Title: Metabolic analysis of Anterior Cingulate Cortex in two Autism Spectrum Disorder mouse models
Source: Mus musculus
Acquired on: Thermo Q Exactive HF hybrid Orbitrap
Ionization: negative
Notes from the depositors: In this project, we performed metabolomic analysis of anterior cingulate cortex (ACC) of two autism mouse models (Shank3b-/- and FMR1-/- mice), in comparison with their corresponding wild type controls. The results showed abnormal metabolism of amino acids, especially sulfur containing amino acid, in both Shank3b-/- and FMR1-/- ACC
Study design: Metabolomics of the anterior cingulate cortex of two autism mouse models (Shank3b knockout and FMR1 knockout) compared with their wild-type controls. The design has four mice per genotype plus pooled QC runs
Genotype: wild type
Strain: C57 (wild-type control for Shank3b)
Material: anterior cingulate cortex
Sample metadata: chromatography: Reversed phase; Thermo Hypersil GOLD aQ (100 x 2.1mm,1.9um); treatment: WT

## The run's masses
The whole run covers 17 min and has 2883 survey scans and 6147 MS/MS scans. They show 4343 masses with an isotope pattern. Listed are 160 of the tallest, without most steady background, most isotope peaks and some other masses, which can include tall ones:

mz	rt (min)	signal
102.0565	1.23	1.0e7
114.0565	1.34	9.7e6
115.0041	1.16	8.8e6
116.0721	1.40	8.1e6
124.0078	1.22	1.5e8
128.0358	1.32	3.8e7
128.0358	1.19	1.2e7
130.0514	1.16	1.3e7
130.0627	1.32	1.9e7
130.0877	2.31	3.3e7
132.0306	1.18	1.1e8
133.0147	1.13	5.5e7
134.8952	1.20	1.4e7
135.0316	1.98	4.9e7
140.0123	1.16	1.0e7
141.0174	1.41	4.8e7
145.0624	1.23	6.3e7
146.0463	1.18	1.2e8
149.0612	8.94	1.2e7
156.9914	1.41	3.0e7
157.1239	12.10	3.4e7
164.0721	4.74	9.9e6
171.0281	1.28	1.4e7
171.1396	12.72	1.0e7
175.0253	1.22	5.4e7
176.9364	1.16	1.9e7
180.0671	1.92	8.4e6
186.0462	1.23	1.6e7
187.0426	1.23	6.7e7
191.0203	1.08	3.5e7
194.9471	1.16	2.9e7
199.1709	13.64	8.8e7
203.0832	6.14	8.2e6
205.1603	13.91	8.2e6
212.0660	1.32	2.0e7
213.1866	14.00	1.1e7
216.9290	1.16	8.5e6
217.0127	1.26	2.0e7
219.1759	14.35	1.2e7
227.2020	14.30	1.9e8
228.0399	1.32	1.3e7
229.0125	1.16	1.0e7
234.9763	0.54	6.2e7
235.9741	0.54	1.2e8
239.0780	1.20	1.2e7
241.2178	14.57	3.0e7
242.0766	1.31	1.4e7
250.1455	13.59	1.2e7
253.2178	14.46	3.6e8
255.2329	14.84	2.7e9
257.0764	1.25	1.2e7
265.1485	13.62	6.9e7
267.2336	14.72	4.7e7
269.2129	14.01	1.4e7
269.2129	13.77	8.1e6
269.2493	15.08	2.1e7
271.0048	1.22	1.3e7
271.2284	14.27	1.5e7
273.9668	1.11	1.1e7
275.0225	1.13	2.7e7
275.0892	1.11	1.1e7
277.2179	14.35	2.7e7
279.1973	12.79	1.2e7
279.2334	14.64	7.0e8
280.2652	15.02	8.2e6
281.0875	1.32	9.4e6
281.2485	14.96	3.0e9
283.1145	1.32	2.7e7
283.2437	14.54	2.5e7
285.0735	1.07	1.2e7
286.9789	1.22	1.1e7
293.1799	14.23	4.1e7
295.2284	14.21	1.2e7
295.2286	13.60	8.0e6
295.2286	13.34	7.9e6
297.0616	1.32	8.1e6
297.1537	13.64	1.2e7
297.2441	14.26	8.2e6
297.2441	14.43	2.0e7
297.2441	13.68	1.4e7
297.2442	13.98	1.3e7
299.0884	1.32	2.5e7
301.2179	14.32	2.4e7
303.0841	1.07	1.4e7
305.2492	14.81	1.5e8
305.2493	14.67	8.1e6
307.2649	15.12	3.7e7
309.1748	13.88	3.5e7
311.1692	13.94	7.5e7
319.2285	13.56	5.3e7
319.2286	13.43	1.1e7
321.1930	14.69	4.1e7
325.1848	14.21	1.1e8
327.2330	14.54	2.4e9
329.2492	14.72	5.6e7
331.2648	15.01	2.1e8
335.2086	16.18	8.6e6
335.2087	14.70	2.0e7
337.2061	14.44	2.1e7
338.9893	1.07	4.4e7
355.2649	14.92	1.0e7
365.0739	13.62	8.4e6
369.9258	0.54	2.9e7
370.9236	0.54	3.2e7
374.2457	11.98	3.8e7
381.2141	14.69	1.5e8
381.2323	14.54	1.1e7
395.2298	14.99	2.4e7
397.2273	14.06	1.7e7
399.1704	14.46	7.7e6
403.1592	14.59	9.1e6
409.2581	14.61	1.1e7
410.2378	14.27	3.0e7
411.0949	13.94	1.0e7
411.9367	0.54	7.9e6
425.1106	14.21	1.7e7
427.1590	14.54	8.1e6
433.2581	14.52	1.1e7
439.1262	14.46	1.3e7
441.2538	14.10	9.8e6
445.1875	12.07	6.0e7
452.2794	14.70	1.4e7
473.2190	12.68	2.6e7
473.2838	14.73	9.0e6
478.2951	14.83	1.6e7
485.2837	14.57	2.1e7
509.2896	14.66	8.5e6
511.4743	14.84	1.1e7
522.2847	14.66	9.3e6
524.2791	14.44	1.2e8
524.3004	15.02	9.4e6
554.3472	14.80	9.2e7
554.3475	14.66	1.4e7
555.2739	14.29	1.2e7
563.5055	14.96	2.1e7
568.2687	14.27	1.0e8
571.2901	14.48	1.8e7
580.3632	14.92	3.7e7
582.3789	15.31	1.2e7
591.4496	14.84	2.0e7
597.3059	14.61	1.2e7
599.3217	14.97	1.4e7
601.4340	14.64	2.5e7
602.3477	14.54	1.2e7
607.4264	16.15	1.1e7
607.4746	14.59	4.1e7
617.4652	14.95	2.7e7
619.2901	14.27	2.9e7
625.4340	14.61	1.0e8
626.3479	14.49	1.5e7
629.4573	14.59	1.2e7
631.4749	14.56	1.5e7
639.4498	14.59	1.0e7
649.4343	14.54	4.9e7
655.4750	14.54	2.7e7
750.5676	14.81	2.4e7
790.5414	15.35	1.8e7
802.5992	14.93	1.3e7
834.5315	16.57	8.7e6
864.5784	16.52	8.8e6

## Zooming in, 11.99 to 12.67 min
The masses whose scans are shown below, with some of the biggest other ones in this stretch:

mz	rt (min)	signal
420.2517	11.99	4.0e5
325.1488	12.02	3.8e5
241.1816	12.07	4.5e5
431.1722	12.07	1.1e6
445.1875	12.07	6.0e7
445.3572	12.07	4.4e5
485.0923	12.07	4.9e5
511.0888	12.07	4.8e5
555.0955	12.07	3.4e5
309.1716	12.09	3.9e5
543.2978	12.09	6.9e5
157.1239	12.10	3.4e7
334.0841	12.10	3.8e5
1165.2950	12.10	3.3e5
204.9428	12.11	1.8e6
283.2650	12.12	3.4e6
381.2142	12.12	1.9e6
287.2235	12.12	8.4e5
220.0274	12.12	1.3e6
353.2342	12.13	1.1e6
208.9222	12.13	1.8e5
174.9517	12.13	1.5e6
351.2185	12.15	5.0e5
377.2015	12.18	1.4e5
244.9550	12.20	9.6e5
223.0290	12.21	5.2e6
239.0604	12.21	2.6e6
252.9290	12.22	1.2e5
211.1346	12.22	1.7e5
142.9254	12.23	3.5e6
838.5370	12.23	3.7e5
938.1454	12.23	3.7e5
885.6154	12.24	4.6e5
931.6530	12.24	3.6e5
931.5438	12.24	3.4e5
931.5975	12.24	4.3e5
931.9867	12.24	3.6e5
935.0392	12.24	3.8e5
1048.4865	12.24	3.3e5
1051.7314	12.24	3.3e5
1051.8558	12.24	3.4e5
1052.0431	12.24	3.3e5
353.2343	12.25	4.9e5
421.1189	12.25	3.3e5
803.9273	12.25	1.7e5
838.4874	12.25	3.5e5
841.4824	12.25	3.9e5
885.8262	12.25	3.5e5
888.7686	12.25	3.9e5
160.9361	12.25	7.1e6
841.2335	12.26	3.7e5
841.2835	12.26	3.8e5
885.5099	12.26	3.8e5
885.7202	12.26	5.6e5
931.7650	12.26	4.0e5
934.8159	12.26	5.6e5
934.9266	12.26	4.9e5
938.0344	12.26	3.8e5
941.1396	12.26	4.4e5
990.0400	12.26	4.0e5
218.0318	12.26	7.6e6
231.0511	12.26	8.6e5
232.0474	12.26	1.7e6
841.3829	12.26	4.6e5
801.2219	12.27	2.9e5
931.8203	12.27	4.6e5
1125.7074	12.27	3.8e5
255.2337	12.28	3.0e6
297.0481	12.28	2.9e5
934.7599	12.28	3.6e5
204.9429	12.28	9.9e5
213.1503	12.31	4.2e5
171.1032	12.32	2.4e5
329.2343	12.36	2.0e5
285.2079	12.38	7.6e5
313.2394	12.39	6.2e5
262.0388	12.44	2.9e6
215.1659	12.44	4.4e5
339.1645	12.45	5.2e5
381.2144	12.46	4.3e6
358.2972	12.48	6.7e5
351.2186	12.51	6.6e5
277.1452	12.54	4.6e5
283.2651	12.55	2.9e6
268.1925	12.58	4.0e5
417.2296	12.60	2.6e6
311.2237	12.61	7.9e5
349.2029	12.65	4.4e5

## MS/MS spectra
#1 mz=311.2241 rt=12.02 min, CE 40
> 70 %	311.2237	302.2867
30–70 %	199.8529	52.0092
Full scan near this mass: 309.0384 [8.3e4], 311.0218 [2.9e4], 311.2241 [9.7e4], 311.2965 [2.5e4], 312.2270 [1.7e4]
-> Ion formula probably C18H31O4-.

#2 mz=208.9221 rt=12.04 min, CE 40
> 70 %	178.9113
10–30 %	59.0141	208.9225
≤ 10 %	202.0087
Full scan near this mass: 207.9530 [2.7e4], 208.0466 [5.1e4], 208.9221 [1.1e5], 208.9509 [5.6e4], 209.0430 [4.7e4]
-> Reads as inorganic or metal-containing ion. A better scan would help confirm this. Confidence 0.78. The spectrum may be mixed.

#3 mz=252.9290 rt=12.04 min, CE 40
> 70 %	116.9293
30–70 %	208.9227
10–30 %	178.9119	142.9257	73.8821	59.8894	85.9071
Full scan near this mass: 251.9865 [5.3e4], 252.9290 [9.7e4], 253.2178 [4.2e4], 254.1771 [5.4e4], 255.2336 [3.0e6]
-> Reads as inorganic or metal-containing ion. Confidence 0.80. The spectrum may be mixed.

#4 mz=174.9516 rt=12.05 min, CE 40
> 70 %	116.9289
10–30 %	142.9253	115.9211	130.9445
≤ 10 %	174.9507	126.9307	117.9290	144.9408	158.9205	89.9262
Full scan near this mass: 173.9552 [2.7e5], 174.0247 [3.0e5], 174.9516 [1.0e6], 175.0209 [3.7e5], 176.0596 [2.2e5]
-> Reads as inorganic or metal-containing ion. Confidence 0.80.

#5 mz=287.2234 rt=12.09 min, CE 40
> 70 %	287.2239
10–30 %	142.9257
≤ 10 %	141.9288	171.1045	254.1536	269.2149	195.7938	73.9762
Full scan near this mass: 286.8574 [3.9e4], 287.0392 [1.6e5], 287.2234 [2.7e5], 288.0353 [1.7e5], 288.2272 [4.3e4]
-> Ion formula C16H31O4-; adduct and structure open. A better scan would help confirm this.

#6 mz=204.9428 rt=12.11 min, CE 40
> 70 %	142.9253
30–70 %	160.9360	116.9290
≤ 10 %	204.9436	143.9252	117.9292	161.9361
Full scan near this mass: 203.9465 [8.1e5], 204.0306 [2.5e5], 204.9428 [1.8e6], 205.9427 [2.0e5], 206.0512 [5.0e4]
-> Reads as inorganic or metal-containing ion. Confidence 0.80.

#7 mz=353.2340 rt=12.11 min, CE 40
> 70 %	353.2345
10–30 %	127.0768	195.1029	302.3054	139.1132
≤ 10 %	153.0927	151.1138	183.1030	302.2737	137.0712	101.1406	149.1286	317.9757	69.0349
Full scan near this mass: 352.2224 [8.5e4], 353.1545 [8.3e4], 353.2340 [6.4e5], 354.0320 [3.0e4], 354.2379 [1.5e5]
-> Likely formula C20H34O5 ([M-H]-, ion C20H33O5-). Confidence 0.77.
Peak assignments: 69.0349 C4H5O-; 127.0768 C7H11O2-; 139.1132 C9H15O-; 151.1138 C10H15O-; 153.0927 C9H13O2-; 183.1030 C10H15O3-; 195.1029 C11H15O3-; 353.2345 precursor

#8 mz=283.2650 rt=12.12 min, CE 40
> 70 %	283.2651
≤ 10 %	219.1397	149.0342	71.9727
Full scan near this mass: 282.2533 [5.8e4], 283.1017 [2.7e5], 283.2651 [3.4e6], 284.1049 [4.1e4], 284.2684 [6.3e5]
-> Ion formula C18H35O2-; adduct and structure open.

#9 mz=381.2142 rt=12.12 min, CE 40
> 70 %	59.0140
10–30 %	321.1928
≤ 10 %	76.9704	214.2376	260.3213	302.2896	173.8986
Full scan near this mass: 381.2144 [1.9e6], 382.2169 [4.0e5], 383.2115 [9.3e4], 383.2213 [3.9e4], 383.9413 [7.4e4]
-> Ion formula probably C17H33O9-. A better scan would help confirm this. Confidence 0.76.
Peak assignments: 59.0140 C2H3O2-; 321.1928 C15H29O7- (loss of C2H4O2)

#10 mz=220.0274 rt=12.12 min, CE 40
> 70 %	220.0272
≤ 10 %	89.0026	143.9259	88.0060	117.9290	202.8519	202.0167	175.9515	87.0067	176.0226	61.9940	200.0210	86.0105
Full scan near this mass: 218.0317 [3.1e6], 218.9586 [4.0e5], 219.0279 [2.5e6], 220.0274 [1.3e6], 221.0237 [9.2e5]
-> Mass differences fit H2O to 202.0167, HF to 200.0210.

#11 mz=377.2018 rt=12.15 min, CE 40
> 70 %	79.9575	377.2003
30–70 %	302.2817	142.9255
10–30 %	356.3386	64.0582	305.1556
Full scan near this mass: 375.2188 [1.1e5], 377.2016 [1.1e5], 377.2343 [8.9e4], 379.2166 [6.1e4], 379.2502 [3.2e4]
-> Ion formula C18H33O6S-; adduct and structure open. A better scan would help confirm this.

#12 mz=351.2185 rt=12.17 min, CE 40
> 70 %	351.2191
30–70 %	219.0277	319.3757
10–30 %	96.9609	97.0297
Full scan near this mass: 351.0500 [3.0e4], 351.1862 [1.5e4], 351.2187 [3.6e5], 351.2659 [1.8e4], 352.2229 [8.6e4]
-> Ion formula probably C20H31O5-.

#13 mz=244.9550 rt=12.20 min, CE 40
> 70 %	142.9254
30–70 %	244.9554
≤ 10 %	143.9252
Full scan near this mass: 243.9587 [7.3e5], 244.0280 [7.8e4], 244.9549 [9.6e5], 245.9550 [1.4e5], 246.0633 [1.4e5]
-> Formula C5H6BrF3N2O ([M-H]-), rings plus double bonds: 2. No structure assigned.
Peak assignments: 142.9254 C3BrN2-; 244.9554 precursor

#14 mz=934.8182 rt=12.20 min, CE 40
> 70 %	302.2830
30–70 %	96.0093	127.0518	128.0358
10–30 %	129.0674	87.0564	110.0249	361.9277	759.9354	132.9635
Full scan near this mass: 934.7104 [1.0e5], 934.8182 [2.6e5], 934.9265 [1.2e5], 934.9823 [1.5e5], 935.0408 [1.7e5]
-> Not annotated. The spectrum may be mixed.

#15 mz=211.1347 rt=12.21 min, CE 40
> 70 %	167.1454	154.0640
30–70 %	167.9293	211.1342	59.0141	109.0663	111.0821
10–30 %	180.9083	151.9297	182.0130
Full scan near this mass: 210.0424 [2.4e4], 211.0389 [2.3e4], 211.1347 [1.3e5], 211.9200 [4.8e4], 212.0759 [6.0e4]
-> Likely formula C12H20O3 ([M-H]-, ion C12H19O3-). Confidence 0.96.
Peak assignments: 59.0141 C2H3O2-; 109.0663 C7H9O-; 111.0821 C7H11O-; 154.0640 C8H10O3-•; 167.1454 C11H19O- (loss of CO2); 211.1342 precursor
Structure candidates for C12H20O3 [M-H]-, most likely first: 3,3-dibutyloxolane-2,5-dione, CCCCC1(CCCC)CC(=O)OC1=O 0.08; 3,4-ditert-butyloxolane-2,5-dione, CC(C)(C)C1C(=O)OC(=O)C1C(C)(C)C 0.06; 3,3-bis(2-methylpropyl)oxolane-2,5-dione, CC(C)CC1(CC(C)C)CC(=O)OC1=O 0.05; none of these 0.81

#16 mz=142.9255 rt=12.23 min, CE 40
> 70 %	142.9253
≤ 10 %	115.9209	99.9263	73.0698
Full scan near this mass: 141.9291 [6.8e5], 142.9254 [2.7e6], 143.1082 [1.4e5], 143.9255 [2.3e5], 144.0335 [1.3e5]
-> Likely formula C3HBrN2 ([M-H]-, ion C3BrN2-).

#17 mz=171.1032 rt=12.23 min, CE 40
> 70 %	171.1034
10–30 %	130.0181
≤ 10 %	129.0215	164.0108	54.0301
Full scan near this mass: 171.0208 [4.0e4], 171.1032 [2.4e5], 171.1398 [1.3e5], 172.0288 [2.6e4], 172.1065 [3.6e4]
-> Ion formula probably C9H15O3-.

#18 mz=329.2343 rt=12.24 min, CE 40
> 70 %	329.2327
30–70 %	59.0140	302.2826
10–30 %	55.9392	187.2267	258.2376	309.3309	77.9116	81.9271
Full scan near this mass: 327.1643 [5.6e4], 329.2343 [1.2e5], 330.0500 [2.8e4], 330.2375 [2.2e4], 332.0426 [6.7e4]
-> Ion formula probably C18H33O5-.

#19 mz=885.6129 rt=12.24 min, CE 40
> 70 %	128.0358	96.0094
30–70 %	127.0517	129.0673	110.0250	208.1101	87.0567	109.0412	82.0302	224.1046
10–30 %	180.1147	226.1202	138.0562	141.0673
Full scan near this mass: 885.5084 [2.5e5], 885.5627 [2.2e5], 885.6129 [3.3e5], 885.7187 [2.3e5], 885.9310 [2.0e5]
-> No confident match or formula. The spectrum may be mixed.

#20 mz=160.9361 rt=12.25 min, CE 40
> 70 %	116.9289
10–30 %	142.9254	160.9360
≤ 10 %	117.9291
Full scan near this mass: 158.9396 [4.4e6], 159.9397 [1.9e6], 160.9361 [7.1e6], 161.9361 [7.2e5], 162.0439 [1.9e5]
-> Reads as inorganic or metal-containing ion. Confidence 0.80.

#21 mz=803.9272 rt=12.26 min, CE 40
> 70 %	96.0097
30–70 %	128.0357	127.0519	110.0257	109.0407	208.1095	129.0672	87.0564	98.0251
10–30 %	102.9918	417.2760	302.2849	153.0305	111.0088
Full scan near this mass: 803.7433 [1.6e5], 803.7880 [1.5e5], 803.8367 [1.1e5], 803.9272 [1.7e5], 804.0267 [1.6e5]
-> No annotation. The spectrum may be mixed.

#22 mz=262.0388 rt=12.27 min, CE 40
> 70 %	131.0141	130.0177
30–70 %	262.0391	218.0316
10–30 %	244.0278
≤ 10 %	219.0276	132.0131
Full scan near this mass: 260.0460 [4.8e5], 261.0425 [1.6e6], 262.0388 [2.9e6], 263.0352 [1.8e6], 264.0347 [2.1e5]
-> Reads as metal adduct ion. Confidence 0.60.

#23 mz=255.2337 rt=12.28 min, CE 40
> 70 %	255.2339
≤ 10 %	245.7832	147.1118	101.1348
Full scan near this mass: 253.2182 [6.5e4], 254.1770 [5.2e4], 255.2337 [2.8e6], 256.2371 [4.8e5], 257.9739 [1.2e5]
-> Ion formula probably C16H31O2-. A better scan would help confirm this.

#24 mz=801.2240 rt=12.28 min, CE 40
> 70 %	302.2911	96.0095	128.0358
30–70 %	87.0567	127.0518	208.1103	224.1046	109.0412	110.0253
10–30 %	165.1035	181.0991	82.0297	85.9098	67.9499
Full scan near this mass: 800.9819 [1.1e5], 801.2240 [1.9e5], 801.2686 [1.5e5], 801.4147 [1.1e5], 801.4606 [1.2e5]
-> Unassigned. The spectrum may be mixed.

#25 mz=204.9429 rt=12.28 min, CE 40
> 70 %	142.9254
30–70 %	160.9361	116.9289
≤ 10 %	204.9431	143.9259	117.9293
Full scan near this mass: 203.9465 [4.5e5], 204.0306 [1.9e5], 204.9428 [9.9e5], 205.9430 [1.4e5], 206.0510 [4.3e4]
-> Reads as inorganic or metal-containing ion. Confidence 0.80.

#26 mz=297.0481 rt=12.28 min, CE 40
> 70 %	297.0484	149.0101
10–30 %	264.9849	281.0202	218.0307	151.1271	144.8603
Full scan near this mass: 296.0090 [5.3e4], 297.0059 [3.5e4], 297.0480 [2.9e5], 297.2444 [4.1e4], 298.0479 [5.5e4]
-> Ranked ion formulas (unconfirmed): C10H9N4O7- 0.15; C10H17O6S2- 0.09.

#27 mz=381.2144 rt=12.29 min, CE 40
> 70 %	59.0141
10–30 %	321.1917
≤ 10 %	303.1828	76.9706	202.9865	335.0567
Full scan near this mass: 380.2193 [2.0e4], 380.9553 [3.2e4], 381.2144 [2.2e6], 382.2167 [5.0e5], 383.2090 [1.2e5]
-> Ion formula probably C17H33O9-. A better scan would help confirm this. Confidence 0.76.
Peak assignments: 59.0141 C2H3O2-

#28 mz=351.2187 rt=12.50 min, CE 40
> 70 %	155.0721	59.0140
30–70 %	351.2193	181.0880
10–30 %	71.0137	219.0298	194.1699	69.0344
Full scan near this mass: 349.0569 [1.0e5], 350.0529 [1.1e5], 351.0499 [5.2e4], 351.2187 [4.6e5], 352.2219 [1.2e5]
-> Ion formula C20H31O5-; adduct and structure open. Confidence 1.00.
Peak assignments: 59.0140 C2H3O2-; 69.0344 C4H5O-; 71.0137 C3H3O2-; 155.0721 C8H11O3-; 181.0880 C10H13O3-; 351.2193 precursor

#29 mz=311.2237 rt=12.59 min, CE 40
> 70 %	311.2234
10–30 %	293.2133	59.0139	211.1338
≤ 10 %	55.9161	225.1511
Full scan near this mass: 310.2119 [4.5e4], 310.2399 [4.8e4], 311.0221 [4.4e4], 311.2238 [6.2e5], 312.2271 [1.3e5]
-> Likely formula C18H32O4 ([M-H]-, ion C18H31O4-). Confidence 0.92.
Peak assignments: 59.0139 C2H3O2-; 211.1338 C12H19O3-; 225.1511 C13H21O3- (loss of C5H10O); 293.2133 C18H29O3- (loss of H2O); 311.2234 precursor

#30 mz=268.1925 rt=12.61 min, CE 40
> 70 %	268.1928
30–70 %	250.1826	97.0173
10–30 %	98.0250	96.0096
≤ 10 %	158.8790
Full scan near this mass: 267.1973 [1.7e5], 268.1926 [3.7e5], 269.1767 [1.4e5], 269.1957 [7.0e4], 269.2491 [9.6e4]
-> Ion formula C15H26NO3-; adduct and structure open. Confidence 0.94.
Peak assignments: 96.0096 C4H2NO2-; 97.0173 C4H3NO2-•; 98.0250 C4H4NO2-; 250.1826 C15H24NO2- (loss of H2O); 268.1928 precursor

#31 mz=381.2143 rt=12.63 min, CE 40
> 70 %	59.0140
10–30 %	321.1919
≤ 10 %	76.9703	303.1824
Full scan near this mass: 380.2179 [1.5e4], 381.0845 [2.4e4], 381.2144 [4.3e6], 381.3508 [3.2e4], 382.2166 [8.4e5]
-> Level 4: C17H33O9-.
Peak assignments: 59.0140 C2H3O2-; 321.1919 C15H29O7- (loss of C2H4O2)

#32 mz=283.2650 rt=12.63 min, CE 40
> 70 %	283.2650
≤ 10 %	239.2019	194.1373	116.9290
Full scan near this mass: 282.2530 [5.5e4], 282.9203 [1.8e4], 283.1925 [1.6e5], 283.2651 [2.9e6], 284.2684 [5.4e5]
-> Ion formula C18H35O2-; adduct and structure open. Confidence 0.98.
Peak assignments: 239.2019 C15H27O2- (loss of C3H8); 283.2650 precursor

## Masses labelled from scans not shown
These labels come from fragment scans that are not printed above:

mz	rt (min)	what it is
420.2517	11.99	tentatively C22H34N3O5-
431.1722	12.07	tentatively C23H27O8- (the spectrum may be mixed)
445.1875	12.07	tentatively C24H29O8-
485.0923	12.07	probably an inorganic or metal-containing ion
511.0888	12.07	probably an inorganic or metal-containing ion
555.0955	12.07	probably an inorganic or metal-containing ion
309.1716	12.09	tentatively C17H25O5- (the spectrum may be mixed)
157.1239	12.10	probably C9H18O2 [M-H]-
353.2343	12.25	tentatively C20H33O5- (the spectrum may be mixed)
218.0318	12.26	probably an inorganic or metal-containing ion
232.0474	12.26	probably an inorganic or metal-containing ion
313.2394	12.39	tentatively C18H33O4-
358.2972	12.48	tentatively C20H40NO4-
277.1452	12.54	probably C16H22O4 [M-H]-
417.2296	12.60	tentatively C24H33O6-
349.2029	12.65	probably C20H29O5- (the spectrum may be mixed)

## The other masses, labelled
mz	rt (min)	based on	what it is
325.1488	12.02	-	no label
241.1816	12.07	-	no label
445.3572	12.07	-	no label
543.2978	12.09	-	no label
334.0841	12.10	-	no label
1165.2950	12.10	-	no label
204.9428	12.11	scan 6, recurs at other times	probably an inorganic or metal-containing ion (perhaps background, or a peak's tail)
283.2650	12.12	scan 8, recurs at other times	probably C18H35O2- (perhaps background, or a peak's tail)
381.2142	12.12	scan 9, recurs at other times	tentatively C17H33O9- (perhaps background, or a peak's tail)
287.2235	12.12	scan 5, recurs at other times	probably C16H31O4- (perhaps background, or a peak's tail)
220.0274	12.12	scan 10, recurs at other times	no label (perhaps background, or a peak's tail)
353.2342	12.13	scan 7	probably C20H34O5 [M-H]-
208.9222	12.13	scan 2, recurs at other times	probably an inorganic or metal-containing ion (perhaps background, or a peak's tail)
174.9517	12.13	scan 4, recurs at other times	probably an inorganic or metal-containing ion (perhaps background, or a peak's tail)
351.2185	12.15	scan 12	tentatively C20H31O5-
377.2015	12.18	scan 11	probably C18H33O6S-
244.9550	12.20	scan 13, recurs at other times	probably C5H6BrF3N2O [M-H]- (perhaps background, or a peak's tail)
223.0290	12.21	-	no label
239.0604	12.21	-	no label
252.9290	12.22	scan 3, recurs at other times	probably an inorganic or metal-containing ion (perhaps background, or a peak's tail)
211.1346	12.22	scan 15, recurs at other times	probably C12H20O3 [M-H]- (perhaps background, or a peak's tail)
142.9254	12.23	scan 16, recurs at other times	probably C3HBrN2 [M-H]- (perhaps background, or a peak's tail)
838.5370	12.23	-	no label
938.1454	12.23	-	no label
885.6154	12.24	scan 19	no label
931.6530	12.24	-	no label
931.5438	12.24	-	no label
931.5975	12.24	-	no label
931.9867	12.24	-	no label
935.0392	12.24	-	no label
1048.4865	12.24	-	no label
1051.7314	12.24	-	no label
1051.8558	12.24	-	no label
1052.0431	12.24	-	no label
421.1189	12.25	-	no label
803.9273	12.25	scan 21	no label
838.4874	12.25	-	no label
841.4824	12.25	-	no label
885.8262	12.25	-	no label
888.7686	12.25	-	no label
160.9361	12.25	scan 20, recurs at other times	probably an inorganic or metal-containing ion (perhaps background, or a peak's tail)
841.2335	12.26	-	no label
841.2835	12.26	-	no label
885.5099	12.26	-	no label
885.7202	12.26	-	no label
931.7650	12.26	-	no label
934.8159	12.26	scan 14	no label
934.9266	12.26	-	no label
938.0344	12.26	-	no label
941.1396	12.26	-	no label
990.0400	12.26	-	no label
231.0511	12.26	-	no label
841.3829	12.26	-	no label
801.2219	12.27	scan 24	no label
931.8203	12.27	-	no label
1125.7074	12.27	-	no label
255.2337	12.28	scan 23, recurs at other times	tentatively C16H31O2- (perhaps background, or a peak's tail)
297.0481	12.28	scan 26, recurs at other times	no label (perhaps background, or a peak's tail)
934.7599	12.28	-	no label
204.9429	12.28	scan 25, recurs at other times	probably an inorganic or metal-containing ion (perhaps background, or a peak's tail)
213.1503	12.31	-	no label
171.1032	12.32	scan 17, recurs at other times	tentatively C9H15O3- (perhaps background, or a peak's tail)
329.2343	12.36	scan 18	tentatively C18H33O5-
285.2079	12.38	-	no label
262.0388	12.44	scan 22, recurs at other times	probably a metal adduct ion (perhaps background, or a peak's tail)
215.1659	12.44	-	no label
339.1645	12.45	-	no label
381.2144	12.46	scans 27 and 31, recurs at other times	tentatively C17H33O9- (perhaps background, or a peak's tail)
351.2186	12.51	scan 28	C20H31O5-
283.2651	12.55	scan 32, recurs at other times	C18H35O2- (perhaps background, or a peak's tail)
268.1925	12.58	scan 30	C15H26NO3-
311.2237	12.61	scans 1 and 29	probably C18H32O4 [M-H]-